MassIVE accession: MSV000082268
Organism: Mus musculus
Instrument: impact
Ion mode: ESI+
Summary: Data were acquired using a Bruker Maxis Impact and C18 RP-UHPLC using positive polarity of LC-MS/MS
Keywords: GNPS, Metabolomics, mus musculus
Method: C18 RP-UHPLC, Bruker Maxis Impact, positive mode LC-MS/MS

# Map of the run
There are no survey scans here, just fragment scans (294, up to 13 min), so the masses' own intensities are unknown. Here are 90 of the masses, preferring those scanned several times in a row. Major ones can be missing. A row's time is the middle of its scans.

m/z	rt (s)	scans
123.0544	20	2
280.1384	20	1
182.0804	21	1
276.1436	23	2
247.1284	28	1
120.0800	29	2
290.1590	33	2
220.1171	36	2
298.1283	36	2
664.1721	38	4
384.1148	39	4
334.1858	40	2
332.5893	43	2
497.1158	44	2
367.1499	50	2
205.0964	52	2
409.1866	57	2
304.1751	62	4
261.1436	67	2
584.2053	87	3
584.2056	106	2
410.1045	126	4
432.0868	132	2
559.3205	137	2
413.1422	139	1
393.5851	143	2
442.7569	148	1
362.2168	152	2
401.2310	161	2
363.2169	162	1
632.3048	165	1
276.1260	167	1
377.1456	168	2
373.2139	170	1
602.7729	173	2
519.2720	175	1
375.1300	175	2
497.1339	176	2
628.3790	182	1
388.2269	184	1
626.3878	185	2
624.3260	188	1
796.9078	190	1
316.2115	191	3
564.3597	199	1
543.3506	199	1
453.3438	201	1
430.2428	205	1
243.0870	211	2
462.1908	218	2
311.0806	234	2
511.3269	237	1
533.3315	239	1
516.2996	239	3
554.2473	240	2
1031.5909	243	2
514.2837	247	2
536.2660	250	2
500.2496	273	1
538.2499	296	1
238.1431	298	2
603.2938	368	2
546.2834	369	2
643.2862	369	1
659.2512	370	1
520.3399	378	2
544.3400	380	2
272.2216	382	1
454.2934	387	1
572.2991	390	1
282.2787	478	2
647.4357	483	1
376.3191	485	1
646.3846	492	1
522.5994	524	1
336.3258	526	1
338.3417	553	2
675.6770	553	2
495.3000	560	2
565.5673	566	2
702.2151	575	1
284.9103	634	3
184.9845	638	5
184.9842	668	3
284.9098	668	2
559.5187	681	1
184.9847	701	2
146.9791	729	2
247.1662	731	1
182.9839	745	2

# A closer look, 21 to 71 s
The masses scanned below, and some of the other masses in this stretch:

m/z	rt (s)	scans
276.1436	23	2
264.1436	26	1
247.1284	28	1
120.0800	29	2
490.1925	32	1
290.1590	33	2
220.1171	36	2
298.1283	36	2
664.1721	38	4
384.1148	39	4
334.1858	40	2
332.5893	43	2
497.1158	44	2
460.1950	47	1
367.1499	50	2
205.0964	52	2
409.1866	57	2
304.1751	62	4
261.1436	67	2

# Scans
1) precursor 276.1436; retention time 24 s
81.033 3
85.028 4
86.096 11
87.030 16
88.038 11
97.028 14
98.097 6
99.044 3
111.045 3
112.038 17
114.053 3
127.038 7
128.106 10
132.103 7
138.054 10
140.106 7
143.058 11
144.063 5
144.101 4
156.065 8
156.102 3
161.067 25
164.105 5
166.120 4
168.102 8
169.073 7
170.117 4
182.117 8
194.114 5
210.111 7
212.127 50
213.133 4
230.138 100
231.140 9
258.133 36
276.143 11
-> Ion formula C12H22NO6+; adduct and structure open. Confidence 1.00.
Peak formulas, by exact mass:
- 276.143 precursor
- 258.133 C12H20NO5+ loss of H2O
- 230.138 C11H20NO4+ loss of CH2O2
- 212.127 C11H18NO3+ loss of CH2O2 + H2O
- 210.111 C11H16NO3+
- 182.117 C10H16NO2+ loss of C2H6O4
- 168.102 C9H14NO2+ loss of C3H8O4
- 156.065 C7H10NO3+ loss of C5H12O3
- 144.101 C7H14NO2+ loss of C5H8O4
- 140.106 C8H14NO+ loss of C4H8O5
- 138.054 C7H8NO2+
- 128.106 C7H14NO+ loss of C5H8O5
- 127.038 C6H7O3+ loss of C6H15NO3
- 112.038 C5H6NO2+ loss of C7H16O4
- 98.097 C6H12N+ loss of C6H10O6
- 97.028 C5H5O2+ loss of C7H17NO4
- 88.038 C3H6NO2+ loss of C9H16O4
- 86.096 C5H12N+ loss of C7H10O6

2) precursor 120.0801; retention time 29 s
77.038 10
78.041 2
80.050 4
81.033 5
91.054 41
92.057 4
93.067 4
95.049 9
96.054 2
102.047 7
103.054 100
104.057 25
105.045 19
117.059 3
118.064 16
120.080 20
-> Ion formula C8H10N+; adduct and structure open. Confidence 1.00.
Peak formulas, by exact mass:
- 120.080 precursor
- 103.054 C8H7+ loss of NH3
- 91.054 C7H7+ loss of CH3N
- 77.038 C6H5+ loss of C2H5N

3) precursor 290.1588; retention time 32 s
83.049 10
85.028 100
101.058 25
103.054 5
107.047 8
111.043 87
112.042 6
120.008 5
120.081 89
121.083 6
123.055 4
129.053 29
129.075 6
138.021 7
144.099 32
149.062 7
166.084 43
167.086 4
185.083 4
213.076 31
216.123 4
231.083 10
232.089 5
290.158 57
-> Likely the lipid CAR 6:1;O2 (C13H23NO6, [M+H]+). This scan alone may not settle the call. Confidence 0.76.
Peak formulas, by exact mass:
- 290.158 precursor
- 129.053 C6H9O3+ loss of C7H15NO3
- 120.081 C8H10N+
- 111.043 C6H7O2+ loss of C7H17NO4
- 103.054 C8H7+
- 101.058 C5H9O2+ loss of C8H15NO4
- 85.028 C4H5O2+
- 83.049 C5H7O+

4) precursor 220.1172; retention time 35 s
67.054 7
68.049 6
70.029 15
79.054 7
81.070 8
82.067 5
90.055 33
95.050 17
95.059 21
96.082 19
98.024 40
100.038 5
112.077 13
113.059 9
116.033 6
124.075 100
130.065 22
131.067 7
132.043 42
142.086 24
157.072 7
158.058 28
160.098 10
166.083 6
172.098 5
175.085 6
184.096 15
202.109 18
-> Likely pantothenic acid, CC(C)(CO)C(O)C(=O)NCCC(=O)O (C9H17NO5, [M+H]+). Confidence 0.80. Class: Organooxygen compounds.
Candidates for C9H17NO5 [M+H]+, with the chance of each:
- pantothenic acid, CC(C)(CO)C(O)C(=O)NCCC(=O)O 0.80
- 3-[(3,5-dihydroxy-3-methylpentanoyl)amino]propanoic acid, CC(O)(CCO)CC(=O)NCCC(=O)O 0.03
- none of these 0.17
Peak formulas, by exact mass:
- 184.096 C9H14NO3+ loss of 2 H2O
- 142.086 C7H12NO2+ loss of C2H6O3
- 132.043 C8H6NO+
- 130.065 C9H8N+
- 124.075 C7H10NO+
- 116.033 C4H6NO3+ from *C(=O)NCCC(=O)O
- 113.059 C6H9O2+ loss of C3H9NO3
- 95.050 C6H7O+
- 90.055 C3H8NO2+ loss of C6H10O3
- 81.070 C6H9+ loss of C3H9NO5
- 79.054 C6H7+
- 70.029 C3H4NO+ loss of C6H14O4
- 68.049 C4H6N+ loss of C5H12O5
- 67.054 C5H7+ loss of C4H11NO5

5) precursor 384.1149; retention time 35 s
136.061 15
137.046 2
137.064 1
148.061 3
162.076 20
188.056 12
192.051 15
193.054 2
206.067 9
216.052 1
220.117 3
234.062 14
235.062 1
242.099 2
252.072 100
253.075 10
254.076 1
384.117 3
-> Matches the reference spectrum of S-N6-succinyladenosine. Formula C14H17N5O8, ion [M+H]+, structure c12ncnc(NC(CC(=O)O)C(=O)O)c1ncn2C1OC(CO)C(O)C1O. Compound class: Purine nucleosides.
Peak formulas, by exact mass:
- 384.117 precursor
- 252.072 C9H10N5O4+ from *n1cnc2c(NC(CC(=O)O)C(=O)O)ncnc21
- 234.062 C11H10N2O4+•
- 206.067 C8H8N5O2+ loss of C6H10O6
- 192.051 C7H6N5O2+ loss of C7H12O6
- 188.056 C8H6N5O+ loss of C6H12O7
- 148.061 C6H6N5+

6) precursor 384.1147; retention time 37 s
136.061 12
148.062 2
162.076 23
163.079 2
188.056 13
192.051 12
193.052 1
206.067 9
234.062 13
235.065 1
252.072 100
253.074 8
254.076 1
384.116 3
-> Level 2: S-N6-succinyladenosine | C14H17N5O8 | [M+H]+ | O=C(O)CC(Nc1ncnc2c1ncn2C1OC(CO)C(O)C1O)C(=O)O. (Nucleosides, nucleotides, and analogues > Purine nucleosides).
Peak formulas, by exact mass:
- 384.116 precursor
- 252.072 C9H10N5O4+ from *n1cnc2c(NC(CC(=O)O)C(=O)O)ncnc21
- 234.062 C9H8N5O3+ loss of C5H10O5
- 206.067 C8H8N5O2+ loss of C6H10O6
- 192.051 C7H6N5O2+ loss of C7H12O6
- 188.056 C8H6N5O+ loss of C6H12O7

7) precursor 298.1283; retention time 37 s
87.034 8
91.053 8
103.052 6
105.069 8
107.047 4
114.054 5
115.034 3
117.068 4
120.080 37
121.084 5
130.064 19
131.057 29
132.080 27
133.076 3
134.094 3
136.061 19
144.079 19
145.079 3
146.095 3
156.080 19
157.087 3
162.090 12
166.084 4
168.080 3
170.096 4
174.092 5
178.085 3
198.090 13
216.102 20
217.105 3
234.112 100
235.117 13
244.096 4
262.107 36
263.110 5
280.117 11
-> C14H20NO6+; most likely C14H19NO6 as [M+H]+. No structure assigned. Confidence 0.99.
Candidates for C14H19NO6 [M+H]+, with the chance of each:
- O=C(O)C(Cc1ccccc1)NCC1(O)OCC(O)C1O 0.28
- O=CC(NC(Cc1ccccc1)C(=O)O)C(O)C(O)CO (in silico) 0.05
- O=C(O)C(Cc1ccccc1)N=CC(O)C(O)C(O)CO (in silico) 0.03
- none of these 0.64
Peak formulas, by exact mass:
- 280.117 C14H18NO5+ loss of H2O
- 234.112 C13H16NO3+ loss of CH2O2 + H2O
- 216.102 C13H14NO2+
- 198.090 C13H12NO+
- 162.090 C10H12NO+ loss of C4H8O5
- 156.080 C11H10N+
- 136.061 C4H10NO4+ loss of C10H10O2
- 132.080 C9H10N+ loss of C5H10O6
- 130.064 C9H8N+ loss of C5H12O6
- 120.080 C8H10N+ loss of C6H10O6
- 114.054 C5H8NO2+ loss of C9H12O4
- 105.069 C8H9+ loss of C6H11NO6
- 91.053 C7H7+

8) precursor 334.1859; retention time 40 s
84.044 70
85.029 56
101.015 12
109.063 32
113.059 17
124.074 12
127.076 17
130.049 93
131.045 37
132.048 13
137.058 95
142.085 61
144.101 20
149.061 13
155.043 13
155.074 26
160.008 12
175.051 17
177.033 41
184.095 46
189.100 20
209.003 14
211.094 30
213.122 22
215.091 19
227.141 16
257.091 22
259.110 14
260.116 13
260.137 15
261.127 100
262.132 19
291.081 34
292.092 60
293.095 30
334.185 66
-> Ion formula C15H28NO7+; adduct and structure open. This scan alone may not settle the call.

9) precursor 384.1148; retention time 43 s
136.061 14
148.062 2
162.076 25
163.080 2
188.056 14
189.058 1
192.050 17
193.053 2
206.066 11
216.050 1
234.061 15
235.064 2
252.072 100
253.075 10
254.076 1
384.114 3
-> C14H17N5O8, seen as [M+H]+. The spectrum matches S-N6-succinyladenosine, O=C(O)CC(Nc1ncnc2c1ncn2C1OC(CO)C(O)C1O)C(=O)O (MSI level 2). Belongs to Nucleosides, nucleotides, and analogues / Purine nucleosides.
Peak formulas, by exact mass:
- 384.114 precursor
- 252.072 C9H10N5O4+ from *n1cnc2c(NC(CC(=O)O)C(=O)O)ncnc21
- 234.061 C9H8N5O3+ loss of C5H10O5
- 216.050 C9H6N5O2+ loss of C5H12O6
- 206.066 C8H8N5O2+ loss of C6H10O6
- 192.050 C7H6N5O2+ loss of C7H12O6
- 188.056 C8H6N5O+ loss of C6H12O7
- 162.076 C7H8N5+
- 148.062 C6H6N5+
- 136.061 C5H6N5+ protonated adenine

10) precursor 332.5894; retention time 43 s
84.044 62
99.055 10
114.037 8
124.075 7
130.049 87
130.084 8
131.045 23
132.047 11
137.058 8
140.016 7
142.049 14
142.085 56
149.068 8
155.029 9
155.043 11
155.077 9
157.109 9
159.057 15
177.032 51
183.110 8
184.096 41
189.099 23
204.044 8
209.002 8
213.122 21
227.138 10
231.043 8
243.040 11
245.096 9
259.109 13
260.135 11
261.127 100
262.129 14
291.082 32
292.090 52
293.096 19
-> Fragments with one fitting formula: 130.049 C5H8NO3+, 124.075 C7H10NO+, 84.044 C4H6NO+. Commonly read as 84.044 (glutamate or glutamine fragment), though other structures fit.

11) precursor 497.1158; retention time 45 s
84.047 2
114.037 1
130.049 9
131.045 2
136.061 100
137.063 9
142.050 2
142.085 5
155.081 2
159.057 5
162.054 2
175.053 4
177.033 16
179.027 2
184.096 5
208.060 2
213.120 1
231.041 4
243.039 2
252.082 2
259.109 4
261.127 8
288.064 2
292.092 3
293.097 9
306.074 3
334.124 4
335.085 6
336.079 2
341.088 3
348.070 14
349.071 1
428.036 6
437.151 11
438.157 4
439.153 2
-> Fragments with one fitting formula: 136.061 C5H6N5+, 130.049 C5H8NO3+. Commonly read as 136.061 (protonated adenine), though other structures fit.

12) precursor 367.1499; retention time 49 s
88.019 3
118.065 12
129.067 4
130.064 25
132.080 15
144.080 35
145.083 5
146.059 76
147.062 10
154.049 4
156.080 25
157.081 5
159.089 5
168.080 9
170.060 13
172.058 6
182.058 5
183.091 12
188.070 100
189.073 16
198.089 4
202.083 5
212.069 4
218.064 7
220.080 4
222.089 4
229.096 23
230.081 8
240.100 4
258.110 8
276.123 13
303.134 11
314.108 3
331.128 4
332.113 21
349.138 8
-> Formula C17H22N2O7, ion [M+H]+. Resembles 1-beta-D-Glucopyranosyl-L-tryptophan (NC(Cc1cn(C2OC(CO)C(O)C(O)C2O)c2ccccc12)C(=O)O) but not peak for peak; possibly an isomer. (Nucleosides, nucleotides, and analogues > Nucleoside and nucleotide analogues).
Peak formulas, by exact mass:
- 258.110 C15H16NO3+ loss of C2H7NO4
- 240.100 C15H14NO2+
- 229.096 C13H13N2O2+ loss of C4H10O5
- 222.089 C15H12NO+
- 220.080 C8H14NO6+ loss of C9H9NO
- 198.089 C13H12NO+ loss of C4H11NO6
- 188.070 C11H10NO2+ loss of C6H13NO5
- 183.091 C12H11N2+ loss of C5H12O7
- 170.060 C11H8NO+ loss of C6H15NO6
- 168.080 C12H10N+ loss of C5H13NO7
- 156.080 C11H10N+
- 154.049 C7H8NO3+
- 146.059 C9H8NO+
- 144.080 C10H10N+
- 132.080 C9H10N+
- 130.064 C9H8N+
- 118.065 C8H8N+

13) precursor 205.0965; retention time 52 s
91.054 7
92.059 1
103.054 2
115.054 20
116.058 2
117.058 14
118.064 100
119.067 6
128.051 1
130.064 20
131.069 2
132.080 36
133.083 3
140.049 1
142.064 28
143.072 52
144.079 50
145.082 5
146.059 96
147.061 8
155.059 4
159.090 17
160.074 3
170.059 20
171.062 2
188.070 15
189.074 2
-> Putatively Tryptophan (C11H12N2O2, [M+H]+): NC(Cc1c[nH]c2ccccc12)C(=O)O.
Peak formulas, by exact mass:
- 188.070 C11H10NO2+ loss of NH3
- 170.059 C11H8NO+ loss of H2O + NH3
- 159.090 C10H11N2+ tryptophan immonium
- 146.059 C9H8NO+ loss of C2H5NO
- 144.079 C10H10N+ loss of CH3NO2
- 143.072 C10H9N+•
- 142.064 C10H8N+ loss of CH5NO2
- 132.080 C9H10N+ from *Cc1c[nH]c2ccccc12
- 130.064 C9H8N+ indolylmethyl (quinolinium)
- 118.064 C8H8N+ from *c1c[nH]c2ccccc12
- 117.058 C8H7N+•
- 115.054 C9H7+ loss of C2H6N2O2
- 91.054 C7H7+ loss of C4H6N2O2

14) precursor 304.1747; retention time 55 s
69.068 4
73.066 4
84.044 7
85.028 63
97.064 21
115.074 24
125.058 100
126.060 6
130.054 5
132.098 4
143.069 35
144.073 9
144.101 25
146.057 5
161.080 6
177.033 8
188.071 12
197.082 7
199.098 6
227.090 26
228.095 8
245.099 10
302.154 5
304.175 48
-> Level 3: CAR 7:1;O2 | C14H25NO6 | [M+H]+.
Peak formulas, by exact mass:
- 304.175 precursor
- 227.090 C11H15O5+
- 161.080 C7H13O4+ loss of C7H13NO2
- 144.101 C7H14NO2+ loss of C7H12O4
- 143.069 C7H11O3+ loss of C7H15NO3
- 125.058 C7H9O2+ loss of C7H17NO4
- 115.074 C6H11O2+ loss of C8H15NO4
- 97.064 C6H9O+
- 85.028 C4H5O2+
- 84.044 C4H6NO+

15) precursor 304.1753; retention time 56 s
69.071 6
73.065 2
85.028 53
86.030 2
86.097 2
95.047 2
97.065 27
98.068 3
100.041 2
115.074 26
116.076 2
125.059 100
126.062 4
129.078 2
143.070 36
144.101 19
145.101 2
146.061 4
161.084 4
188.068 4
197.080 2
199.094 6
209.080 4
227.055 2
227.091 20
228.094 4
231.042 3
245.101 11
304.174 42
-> Fragments are those of a acylcarnitine. Mass fits CAR 7:1;O2, C14H25NO6, as [M+H]+.
Peak formulas, by exact mass:
- 304.174 precursor
- 245.101 C11H17O6+ loss of C3H9N
- 144.101 C7H14NO2+ loss of C7H12O4
- 143.070 C7H11O3+ loss of C7H15NO3
- 125.059 C7H9O2+ loss of C7H17NO4
- 115.074 C6H11O2+ loss of C8H15NO4
- 97.065 C6H9O+
- 85.028 C4H5O2+

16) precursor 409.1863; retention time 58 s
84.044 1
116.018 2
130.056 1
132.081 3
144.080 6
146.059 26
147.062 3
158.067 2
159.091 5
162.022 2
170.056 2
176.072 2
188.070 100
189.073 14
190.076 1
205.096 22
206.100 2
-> Ion formula C22H25N4O4+; adduct and structure open. Confidence 0.99. Class: Indoles and derivatives.
Peak formulas, by exact mass:
- 205.096 C11H13N2O2+
- 188.070 C11H10NO2+
- 159.091 C10H11N2+
- 146.059 C9H8NO+
- 144.080 C10H10N+

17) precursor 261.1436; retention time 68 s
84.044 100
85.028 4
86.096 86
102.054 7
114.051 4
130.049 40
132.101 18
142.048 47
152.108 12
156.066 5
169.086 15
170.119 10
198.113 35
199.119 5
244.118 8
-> [M+H]+, C11H20N2O5, CC(C)CC(NC(=O)CCC(N)C(=O)O)C(=O)O, gamma-Glutamylleucine [level 2] A positional isomer or stereoisomer could give the same spectrum. Belongs to Organic acids and derivatives / Carboxylic acids and derivatives.
Peak formulas, by exact mass:
- 142.048 C6H8NO3+ loss of C5H13NO2
- 132.101 C6H14NO2+ loss of C5H7NO3
- 130.049 C5H8NO3+ loss of C6H13NO2
- 86.096 C5H12N+ loss of C6H9NO5
- 84.044 C4H6NO+ loss of C7H15NO4

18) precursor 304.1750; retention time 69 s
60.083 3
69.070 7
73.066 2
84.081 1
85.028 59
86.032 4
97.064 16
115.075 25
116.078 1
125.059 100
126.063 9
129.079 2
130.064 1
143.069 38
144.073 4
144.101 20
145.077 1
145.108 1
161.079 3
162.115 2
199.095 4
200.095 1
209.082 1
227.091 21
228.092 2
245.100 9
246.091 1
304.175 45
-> Level 3: CAR 7:1;O2 | C14H25NO6 | [M+H]+. Only the carbons, unsaturation and extra oxygens of the chain are known.
Peak formulas, by exact mass:
- 304.175 precursor
- 245.100 C11H17O6+ loss of C3H9N
- 227.091 C11H15O5+
- 199.095 C10H15O4+ loss of C4H11NO2
- 144.101 C7H14NO2+ loss of C7H12O4
- 143.069 C7H11O3+ loss of C7H15NO3
- 125.059 C7H9O2+ loss of C7H17NO4
- 115.075 C6H11O2+ loss of C8H15NO4
- 97.064 C6H9O+
- 85.028 C4H5O2+
- 69.070 C5H9+

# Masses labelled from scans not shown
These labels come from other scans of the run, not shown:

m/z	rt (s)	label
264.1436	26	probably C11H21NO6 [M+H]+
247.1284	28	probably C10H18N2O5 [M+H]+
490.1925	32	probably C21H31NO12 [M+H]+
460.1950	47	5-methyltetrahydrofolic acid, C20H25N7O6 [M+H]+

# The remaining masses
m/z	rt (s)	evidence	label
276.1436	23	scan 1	C12H22NO6+
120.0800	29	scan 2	C8H10N+
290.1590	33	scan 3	likely CAR 6:1;O2, C13H23NO6 [M+H]+
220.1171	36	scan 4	likely pantothenic acid, C9H17NO5 [M+H]+
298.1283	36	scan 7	probably C14H19NO6 [M+H]+
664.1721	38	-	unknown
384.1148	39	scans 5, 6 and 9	putatively S-N6-succinyladenosine, C14H17N5O8 [M+H]+
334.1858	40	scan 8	probably C15H28NO7+
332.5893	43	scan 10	unknown
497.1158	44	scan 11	unknown
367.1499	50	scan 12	tentatively 1-beta-D-Glucopyranosyl-L-tryptophan or an isomer, C17H22N2O7 [M+H]+
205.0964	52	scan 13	putatively Tryptophan, C11H12N2O2 [M+H]+
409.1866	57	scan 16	C22H25N4O4+
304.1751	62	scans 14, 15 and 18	CAR 7:1;O2, C14H25NO6 [M+H]+
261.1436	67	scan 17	putatively gamma-Glutamylleucine or an isomer, C11H20N2O5 [M+H]+